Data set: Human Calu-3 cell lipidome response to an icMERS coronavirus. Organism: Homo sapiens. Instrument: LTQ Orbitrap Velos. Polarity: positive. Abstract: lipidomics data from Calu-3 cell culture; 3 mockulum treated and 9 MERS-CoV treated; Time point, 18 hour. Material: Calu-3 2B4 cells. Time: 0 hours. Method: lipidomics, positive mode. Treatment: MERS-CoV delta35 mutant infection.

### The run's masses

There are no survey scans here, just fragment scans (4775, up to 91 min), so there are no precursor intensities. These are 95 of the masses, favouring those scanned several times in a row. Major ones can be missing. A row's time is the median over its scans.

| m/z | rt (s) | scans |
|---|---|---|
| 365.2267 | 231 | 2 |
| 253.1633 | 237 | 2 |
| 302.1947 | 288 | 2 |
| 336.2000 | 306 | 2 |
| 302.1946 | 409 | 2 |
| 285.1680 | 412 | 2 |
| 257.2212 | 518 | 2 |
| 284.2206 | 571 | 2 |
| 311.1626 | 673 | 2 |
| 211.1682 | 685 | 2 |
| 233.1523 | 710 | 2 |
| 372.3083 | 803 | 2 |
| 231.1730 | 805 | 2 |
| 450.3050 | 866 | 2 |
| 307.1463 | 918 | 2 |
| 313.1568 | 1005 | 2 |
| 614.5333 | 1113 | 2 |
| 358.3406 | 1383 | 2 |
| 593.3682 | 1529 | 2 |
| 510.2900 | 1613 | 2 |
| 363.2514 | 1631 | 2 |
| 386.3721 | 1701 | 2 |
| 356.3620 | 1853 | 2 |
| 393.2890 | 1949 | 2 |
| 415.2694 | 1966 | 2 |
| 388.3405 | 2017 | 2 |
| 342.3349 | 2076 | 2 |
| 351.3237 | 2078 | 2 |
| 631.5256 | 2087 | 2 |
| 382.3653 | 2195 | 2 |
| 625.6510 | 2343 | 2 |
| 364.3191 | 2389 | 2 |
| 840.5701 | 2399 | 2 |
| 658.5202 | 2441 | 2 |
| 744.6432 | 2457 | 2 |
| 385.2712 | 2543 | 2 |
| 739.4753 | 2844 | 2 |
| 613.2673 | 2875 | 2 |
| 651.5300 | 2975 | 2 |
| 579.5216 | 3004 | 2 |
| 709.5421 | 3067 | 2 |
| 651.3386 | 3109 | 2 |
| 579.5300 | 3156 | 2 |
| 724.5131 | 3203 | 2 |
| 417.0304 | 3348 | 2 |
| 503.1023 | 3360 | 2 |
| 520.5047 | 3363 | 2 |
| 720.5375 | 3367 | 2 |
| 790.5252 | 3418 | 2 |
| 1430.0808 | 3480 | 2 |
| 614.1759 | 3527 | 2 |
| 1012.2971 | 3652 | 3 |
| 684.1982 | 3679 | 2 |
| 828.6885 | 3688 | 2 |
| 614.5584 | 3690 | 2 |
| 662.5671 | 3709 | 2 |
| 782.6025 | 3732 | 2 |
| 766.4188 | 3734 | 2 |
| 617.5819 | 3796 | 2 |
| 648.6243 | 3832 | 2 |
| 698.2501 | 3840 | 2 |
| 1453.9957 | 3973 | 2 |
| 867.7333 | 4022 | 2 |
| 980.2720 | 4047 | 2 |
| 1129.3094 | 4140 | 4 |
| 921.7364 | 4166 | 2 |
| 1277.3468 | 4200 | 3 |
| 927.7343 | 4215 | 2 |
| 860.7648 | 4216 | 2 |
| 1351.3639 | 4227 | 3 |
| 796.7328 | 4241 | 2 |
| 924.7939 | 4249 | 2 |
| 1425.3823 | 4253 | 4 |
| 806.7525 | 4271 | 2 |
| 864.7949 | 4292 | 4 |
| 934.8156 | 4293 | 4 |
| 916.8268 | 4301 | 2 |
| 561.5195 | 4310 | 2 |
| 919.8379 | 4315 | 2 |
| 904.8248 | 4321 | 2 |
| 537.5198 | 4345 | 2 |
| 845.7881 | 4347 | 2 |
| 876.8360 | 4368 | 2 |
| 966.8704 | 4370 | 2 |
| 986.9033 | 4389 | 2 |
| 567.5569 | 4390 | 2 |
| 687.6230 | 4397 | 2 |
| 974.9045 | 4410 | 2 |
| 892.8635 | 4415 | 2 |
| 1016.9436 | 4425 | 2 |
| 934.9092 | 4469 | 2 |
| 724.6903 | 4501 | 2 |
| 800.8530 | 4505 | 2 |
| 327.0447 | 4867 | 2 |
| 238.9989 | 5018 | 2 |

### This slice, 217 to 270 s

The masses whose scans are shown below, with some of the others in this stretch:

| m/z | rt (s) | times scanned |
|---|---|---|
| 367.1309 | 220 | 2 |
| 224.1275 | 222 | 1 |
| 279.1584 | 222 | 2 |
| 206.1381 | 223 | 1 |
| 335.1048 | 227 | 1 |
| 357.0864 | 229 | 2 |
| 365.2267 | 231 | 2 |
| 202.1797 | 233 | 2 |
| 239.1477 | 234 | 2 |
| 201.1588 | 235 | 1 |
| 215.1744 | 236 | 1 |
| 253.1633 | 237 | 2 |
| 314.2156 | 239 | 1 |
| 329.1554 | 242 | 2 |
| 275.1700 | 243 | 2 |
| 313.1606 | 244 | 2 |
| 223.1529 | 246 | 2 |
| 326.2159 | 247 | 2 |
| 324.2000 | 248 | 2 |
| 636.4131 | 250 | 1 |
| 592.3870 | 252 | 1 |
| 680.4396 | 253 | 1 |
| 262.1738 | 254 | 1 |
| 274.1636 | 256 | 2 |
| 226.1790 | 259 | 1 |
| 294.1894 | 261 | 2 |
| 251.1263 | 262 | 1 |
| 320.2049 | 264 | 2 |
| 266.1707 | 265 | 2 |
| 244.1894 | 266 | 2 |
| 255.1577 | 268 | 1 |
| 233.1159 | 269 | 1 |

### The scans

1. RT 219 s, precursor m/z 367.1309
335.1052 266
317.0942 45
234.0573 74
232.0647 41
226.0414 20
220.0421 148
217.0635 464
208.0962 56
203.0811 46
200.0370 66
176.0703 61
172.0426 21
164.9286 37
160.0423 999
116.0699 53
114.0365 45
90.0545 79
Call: Likely COC(=O)C(NC(=O)Cc1ccccc1)C1NC(C(=O)O)C(C)(C)S1 (C17H22N2O5S, [M+H]+). (p = 0.72). Class: Carboxylic acids and derivatives.
Peaks:
- 90.0545: C3H8NO2+
- 114.0365: C5H8NS+
- 116.0699: C5H10NO2+
- 160.0423: C6H10NO2S+ (*C1NC(C(=O)O)C(C)(C)S1)
- 176.0703: C10H10NO2+
- 200.0370: C8H10NO3S+
- 203.0811: C11H11N2O2+
- 208.0962: C11H14NO3+ (*C(NC(=O)Cc1ccccc1)C(=O)OC)
- 220.0421: C11H10NO2S+
- 234.0573: C12H12NO2S+
- 317.0942: C16H17N2O3S+
- 335.1052: C16H19N2O4S+ loss of CH4O
Candidates for C17H22N2O5S [M+H]+, with the chance of each:
- COC(=O)C(NC(=O)Cc1ccccc1)C1NC(C(=O)O)C(C)(C)S1 0.72
- not listed 0.28

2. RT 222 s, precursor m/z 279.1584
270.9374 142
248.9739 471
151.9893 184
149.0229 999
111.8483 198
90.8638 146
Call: Best ion formula, uncertain: C16H23O4+. A better scan would help confirm this.

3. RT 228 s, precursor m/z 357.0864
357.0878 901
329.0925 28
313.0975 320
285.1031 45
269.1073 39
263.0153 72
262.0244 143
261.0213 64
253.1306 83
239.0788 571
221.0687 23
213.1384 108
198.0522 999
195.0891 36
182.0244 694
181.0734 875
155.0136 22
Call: Likely Penicillin G, CC1(C)SC2C(NC(=O)Cc3ccccc3)C(=O)N2C1C(=O)O or a close isomer (C16H18N2O4S, [M+Na]+). (p = 0.88).
Peaks:
- 181.0734: C10H10N2Na+
- 182.0244: C6H9NNaO2S+
- 198.0522: C10H9NNaO2+
- 213.1384: C14H17N2+
- 239.0788: C12H12N2NaO2+
- 253.1306: C14H18N2NaO+
- 261.0213: C13H9O4S+ loss of C3H9N2Na
- 285.1031: C14H18N2NaOS+ loss of C2O3
- 313.0975: C15H18N2NaO2S+ loss of CO2
- 357.0878: precursor

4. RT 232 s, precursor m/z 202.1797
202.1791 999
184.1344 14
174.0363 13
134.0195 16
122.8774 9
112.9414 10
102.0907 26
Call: Best ion formula, uncertain: C11H24NO2+. A better scan would help confirm this.

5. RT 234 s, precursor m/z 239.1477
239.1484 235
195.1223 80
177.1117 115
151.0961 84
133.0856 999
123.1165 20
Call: pentaethylene glycol, OCCOCCOCCOCCOCCO or a close isomer (C10H22O6, [M+H]+). (p = 0.93). Class: Organooxygen compounds.
Peaks:
- 133.0856: C6H13O3+
- 151.0961: C6H15O4+ loss of C4H8O2
- 177.1117: C8H17O4+ loss of C2H6O2
- 195.1223: C8H19O5+ loss of C2H4O
- 239.1484: precursor
Candidates for C10H22O6 [M+H]+, with the chance of each:
- pentaethylene glycol, OCCOCCOCCOCCOCCO 0.47
- not listed 0.53

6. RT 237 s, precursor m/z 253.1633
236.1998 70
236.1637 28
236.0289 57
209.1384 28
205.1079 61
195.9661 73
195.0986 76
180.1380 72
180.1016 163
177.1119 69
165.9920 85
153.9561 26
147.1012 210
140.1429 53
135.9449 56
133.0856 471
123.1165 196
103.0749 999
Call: [M+H]+ of C11H24O6; best candidate, uncertain: 2,5,8,11,14-Pentaoxahexadecan-16-ol, COCCOCCOCCOCCOCCO. (p = 0.61). Class: Organooxygen compounds.
Peaks:
- 103.0749: C5H11O2+
- 123.1165: C9H15+
- 133.0856: C6H13O3+
- 147.1012: C7H15O3+
- 177.1119: C8H17O4+ loss of C3H8O2
Candidates for C11H24O6 [M+H]+, with the chance of each:
- 2,5,8,11,14-Pentaoxahexadecan-16-ol, COCCOCCOCCOCCOCCO 0.61
- not listed 0.39

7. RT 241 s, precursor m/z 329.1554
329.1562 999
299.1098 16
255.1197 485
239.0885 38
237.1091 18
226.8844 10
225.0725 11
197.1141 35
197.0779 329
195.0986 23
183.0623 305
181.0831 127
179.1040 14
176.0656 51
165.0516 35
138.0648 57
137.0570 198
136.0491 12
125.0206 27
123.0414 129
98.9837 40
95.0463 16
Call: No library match. Ranked ion formulas (unconfirmed): C14H26NaO7+ 0.13.

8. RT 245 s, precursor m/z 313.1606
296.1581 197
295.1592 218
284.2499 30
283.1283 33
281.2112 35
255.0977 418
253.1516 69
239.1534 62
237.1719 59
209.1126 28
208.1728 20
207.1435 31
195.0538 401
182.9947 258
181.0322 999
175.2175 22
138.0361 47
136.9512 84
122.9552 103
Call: Best ion formula, uncertain: C14H26NaO6+. A better scan would help confirm this. Much of the strong signal is not assigned to this ion.

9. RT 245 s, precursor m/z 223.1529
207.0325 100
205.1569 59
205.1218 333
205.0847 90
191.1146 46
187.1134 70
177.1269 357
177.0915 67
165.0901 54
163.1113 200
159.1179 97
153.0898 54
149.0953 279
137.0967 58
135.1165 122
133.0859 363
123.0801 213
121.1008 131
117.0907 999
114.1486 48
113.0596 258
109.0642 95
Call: Best ion formula, uncertain: C10H23O5+. (p = 0.60).
Peaks:
- 109.0642: C7H9O+
- 113.0596: C6H9O2+
- 117.0907: C6H13O2+
- 121.1008: C9H13+
- 123.0801: C8H11O+
- 133.0859: C6H13O3+ loss of C4H10O2
- 137.0967: C9H13O+
- 153.0898: C9H13O2+
Candidates for C10H22O5 [M+H]+, with the chance of each:
- 3,6,9,12-Tetraoxatetradecan-1-ol, CCOCCOCCOCCOCCO 0.24
- not listed 0.76

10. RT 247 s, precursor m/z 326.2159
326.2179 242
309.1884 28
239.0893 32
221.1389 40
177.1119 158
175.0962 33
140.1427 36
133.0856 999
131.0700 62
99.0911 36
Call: Ion C14H32NO7+, likely [M+NH4]+ of C14H28O7; structure open. (p = 0.94).
Peaks:
- 131.0700: C6H11O3+
- 133.0856: C6H13O3+
- 177.1119: C8H17O4+
- 221.1389: C10H21O5+
- 326.2179: precursor
Candidates, with the chance of each:
- 21-Crown-7, C1COCCOCCOCCOCCOCCOCCO1 as [M+NH4]+ 0.50
- C=COCCOCCOCCOCCOCCOCCO as [M+NH4]+ 0.14
- 2-methyl-1,3,6,9,12,15,18-heptaoxacycloicosane, CC1OCCOCCOCCOCCOCCOCCO1 as [M+NH4]+ 0.05
- NCCOCCOCCOCCOCCOCCOCCO as [M+H]+ 0.04
- not listed 0.27

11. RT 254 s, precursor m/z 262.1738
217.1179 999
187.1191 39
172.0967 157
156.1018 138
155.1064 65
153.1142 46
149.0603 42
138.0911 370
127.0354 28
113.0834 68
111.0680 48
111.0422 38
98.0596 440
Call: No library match. Ranked ion formulas (unconfirmed): C11H24N3O4+ 0.23. Losses from the precursor: C2H7N to 217.1179.

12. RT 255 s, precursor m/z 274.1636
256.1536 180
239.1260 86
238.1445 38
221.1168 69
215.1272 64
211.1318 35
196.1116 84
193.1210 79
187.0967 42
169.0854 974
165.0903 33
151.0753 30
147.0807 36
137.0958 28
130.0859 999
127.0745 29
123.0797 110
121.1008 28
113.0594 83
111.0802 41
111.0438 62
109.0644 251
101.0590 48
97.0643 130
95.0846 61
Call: Ion formula C13H24NO5+; adduct and structure open. (p = 0.97).
Peaks:
- 95.0846: C7H11+
- 97.0643: C6H9O+
- 101.0590: C5H9O2+
- 109.0644: C7H9O+
- 111.0438: C6H7O2+
- 111.0802: C7H11O+
- 113.0594: C6H9O2+
- 123.0797: C8H11O+
- 169.0854: C9H13O3+
- 187.0967: C9H15O4+ loss of C4H9NO
- 193.1210: C12H17O2+
- 215.1272: C11H19O4+ loss of C2H5NO
- 221.1168: C13H17O3+ loss of 2 H2O + NH3
- 239.1260: C13H19O4+ loss of H2O + NH3
- 256.1536: C13H22NO4+ loss of H2O

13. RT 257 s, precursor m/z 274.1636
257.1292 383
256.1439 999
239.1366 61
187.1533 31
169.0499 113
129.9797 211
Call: Ion formula C13H24NO5+; adduct and structure open. A better scan would help confirm this. Much of the strong signal is not assigned to this ion.

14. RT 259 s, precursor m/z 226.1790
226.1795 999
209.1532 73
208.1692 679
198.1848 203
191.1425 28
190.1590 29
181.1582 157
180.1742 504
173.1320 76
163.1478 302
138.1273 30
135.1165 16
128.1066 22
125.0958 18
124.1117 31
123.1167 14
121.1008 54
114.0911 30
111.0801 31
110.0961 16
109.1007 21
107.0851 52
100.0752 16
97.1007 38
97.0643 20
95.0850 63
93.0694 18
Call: Ion formula C13H24NO2+; adduct and structure open. (p = 0.99).
Peaks:
- 95.0850: C7H11+
- 97.1007: C7H13+
- 107.0851: C8H11+
- 111.0801: C7H11O+
- 114.0911: C6H12NO+
- 121.1008: C9H13+
- 124.1117: C8H14N+
- 138.1273: C9H16N+ loss of C4H8O2
- 163.1478: C12H19+ loss of CH5NO2
- 173.1320: C13H17+ loss of 2 H2O + NH3
- 180.1742: C12H22N+ loss of CH2O2
- 181.1582: C12H21O+ loss of CH3NO
- 190.1590: C13H20N+ loss of 2 H2O
- 191.1425: C13H19O+ loss of H2O + NH3
- 198.1848: C12H24NO+ loss of CO
- 208.1692: C13H22NO+ loss of H2O
- 209.1532: C13H21O2+ loss of NH3
- 226.1795: precursor

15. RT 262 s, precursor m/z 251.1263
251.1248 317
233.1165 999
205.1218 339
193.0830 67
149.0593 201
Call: Ion C14H19O4+, likely [M+H]+ of C14H18O4; structure open. (p = 0.98). Class: Organooxygen compounds.
Peaks:
- 149.0593: C9H9O2+
- 205.1218: C13H17O2+ loss of CH2O2
- 233.1165: C14H17O3+ loss of H2O
- 251.1248: precursor
Candidates for C14H18O4 [M+H]+, with the chance of each:
- 5-(4-ethoxyphenyl)-3-methyl-5-oxopentanoic acid, CCOc1ccc(C(=O)CC(C)CC(=O)O)cc1 0.22
- 6-(4-ethoxyphenyl)-6-oxohexanoic acid, CCOc1ccc(C(=O)CCCCC(=O)O)cc1 0.17
- not listed 0.61

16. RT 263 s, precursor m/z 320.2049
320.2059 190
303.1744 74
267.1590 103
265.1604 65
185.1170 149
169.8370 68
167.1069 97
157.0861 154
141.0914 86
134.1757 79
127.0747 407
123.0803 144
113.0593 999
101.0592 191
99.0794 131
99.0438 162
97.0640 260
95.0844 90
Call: Ion formula C15H30NO6+; adduct and structure open. (p = 0.99).
Peaks:
- 95.0844: C7H11+
- 97.0640: C6H9O+
- 99.0438: C5H7O2+
- 99.0794: C6H11O+
- 101.0592: C5H9O2+
- 113.0593: C6H9O2+
- 123.0803: C8H11O+
- 127.0747: C7H11O2+
- 141.0914: C8H13O2+
- 157.0861: C8H13O3+
- 167.1069: C10H15O2+
- 185.1170: C10H17O3+
- 267.1590: C15H23O4+ loss of 2 H2O + NH3
- 320.2059: precursor

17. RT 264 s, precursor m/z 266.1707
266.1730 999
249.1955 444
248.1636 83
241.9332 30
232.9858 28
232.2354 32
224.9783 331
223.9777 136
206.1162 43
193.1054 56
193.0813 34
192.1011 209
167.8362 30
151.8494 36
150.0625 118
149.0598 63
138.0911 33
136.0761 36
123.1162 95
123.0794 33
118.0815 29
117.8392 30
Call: Best ion formula, uncertain: C13H25NNaO3+. Another ion of the same compound would help confirm this.

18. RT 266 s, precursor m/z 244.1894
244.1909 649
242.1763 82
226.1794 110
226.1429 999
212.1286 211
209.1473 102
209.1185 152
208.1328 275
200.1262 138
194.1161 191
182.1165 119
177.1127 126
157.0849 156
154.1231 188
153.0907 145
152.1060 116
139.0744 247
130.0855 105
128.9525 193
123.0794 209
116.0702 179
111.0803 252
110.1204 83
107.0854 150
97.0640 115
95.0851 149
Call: Best ion formula, uncertain: C13H26NO3+.

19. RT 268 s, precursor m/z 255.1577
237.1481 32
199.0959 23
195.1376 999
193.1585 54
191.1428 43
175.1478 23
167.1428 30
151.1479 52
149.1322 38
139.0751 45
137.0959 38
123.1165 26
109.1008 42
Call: Ion formula C14H23O4+; adduct and structure open. (p = 0.99).
Peaks:
- 109.1008: C8H13+
- 139.0751: C8H11O2+
- 151.1479: C11H19+
- 191.1428: C13H19O+ loss of CH2O2 + H2O
- 193.1585: C13H21O+ loss of CH2O3
- 195.1376: C12H19O2+ loss of C2H4O2

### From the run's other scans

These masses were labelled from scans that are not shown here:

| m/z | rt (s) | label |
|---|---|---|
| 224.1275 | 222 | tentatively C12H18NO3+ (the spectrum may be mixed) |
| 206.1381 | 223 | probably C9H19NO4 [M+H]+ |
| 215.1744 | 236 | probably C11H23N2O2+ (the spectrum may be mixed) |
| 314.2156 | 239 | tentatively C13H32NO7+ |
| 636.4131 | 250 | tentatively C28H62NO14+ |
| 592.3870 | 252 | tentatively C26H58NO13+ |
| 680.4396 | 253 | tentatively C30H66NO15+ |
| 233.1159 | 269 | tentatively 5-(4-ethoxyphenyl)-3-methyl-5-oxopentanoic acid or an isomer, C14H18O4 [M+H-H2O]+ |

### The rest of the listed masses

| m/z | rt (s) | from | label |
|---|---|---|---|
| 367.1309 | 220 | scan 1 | likely COC(=O)C(NC(=O)Cc1ccccc1)C1NC(C(=O)O)C(C)(C)S1, C17H22N2O5S [M+H]+ |
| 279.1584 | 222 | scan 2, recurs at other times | tentatively C16H23O4+ (perhaps background, or a peak's tail) |
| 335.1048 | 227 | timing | probably [M+H]+ of the molecule that gives 357.0864 (likely Penicillin G or an isomer) |
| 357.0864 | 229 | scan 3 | likely Penicillin G or an isomer, C16H18N2O4S [M+Na]+ |
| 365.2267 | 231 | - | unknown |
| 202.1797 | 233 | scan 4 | tentatively C11H24NO2+ |
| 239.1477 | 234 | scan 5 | pentaethylene glycol or an isomer, C10H22O6 [M+H]+, usually a lab contaminant |
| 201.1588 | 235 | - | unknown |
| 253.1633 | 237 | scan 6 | tentatively 2,5,8,11,14-Pentaoxahexadecan-16-ol, C11H24O6 [M+H]+, usually a lab contaminant |
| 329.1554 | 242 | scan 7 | unknown |
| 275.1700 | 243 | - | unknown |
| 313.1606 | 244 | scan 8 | tentatively C14H26NaO6+ (the spectrum may be mixed) |
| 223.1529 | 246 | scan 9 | tentatively C10H23O5+ |
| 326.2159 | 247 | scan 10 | probably C14H28O7 [M+NH4]+ |
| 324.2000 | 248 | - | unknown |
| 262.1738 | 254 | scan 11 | unknown |
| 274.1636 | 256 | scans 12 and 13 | C13H24NO5+ |
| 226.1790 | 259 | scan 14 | C13H24NO2+ |
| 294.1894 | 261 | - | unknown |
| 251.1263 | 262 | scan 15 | probably C14H18O4 [M+H]+ |
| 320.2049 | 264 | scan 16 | C15H30NO6+ |
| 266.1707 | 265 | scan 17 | tentatively C13H25NNaO3+ |
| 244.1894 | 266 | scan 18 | tentatively C13H26NO3+ |
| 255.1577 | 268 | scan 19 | C14H23O4+ |

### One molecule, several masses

- At 229 s, 2 masses probably come from one molecule, likely Penicillin G or an isomer (C16H18N2O4S): 357.0864 [M+Na]+ and 335.1048 [M+H]+.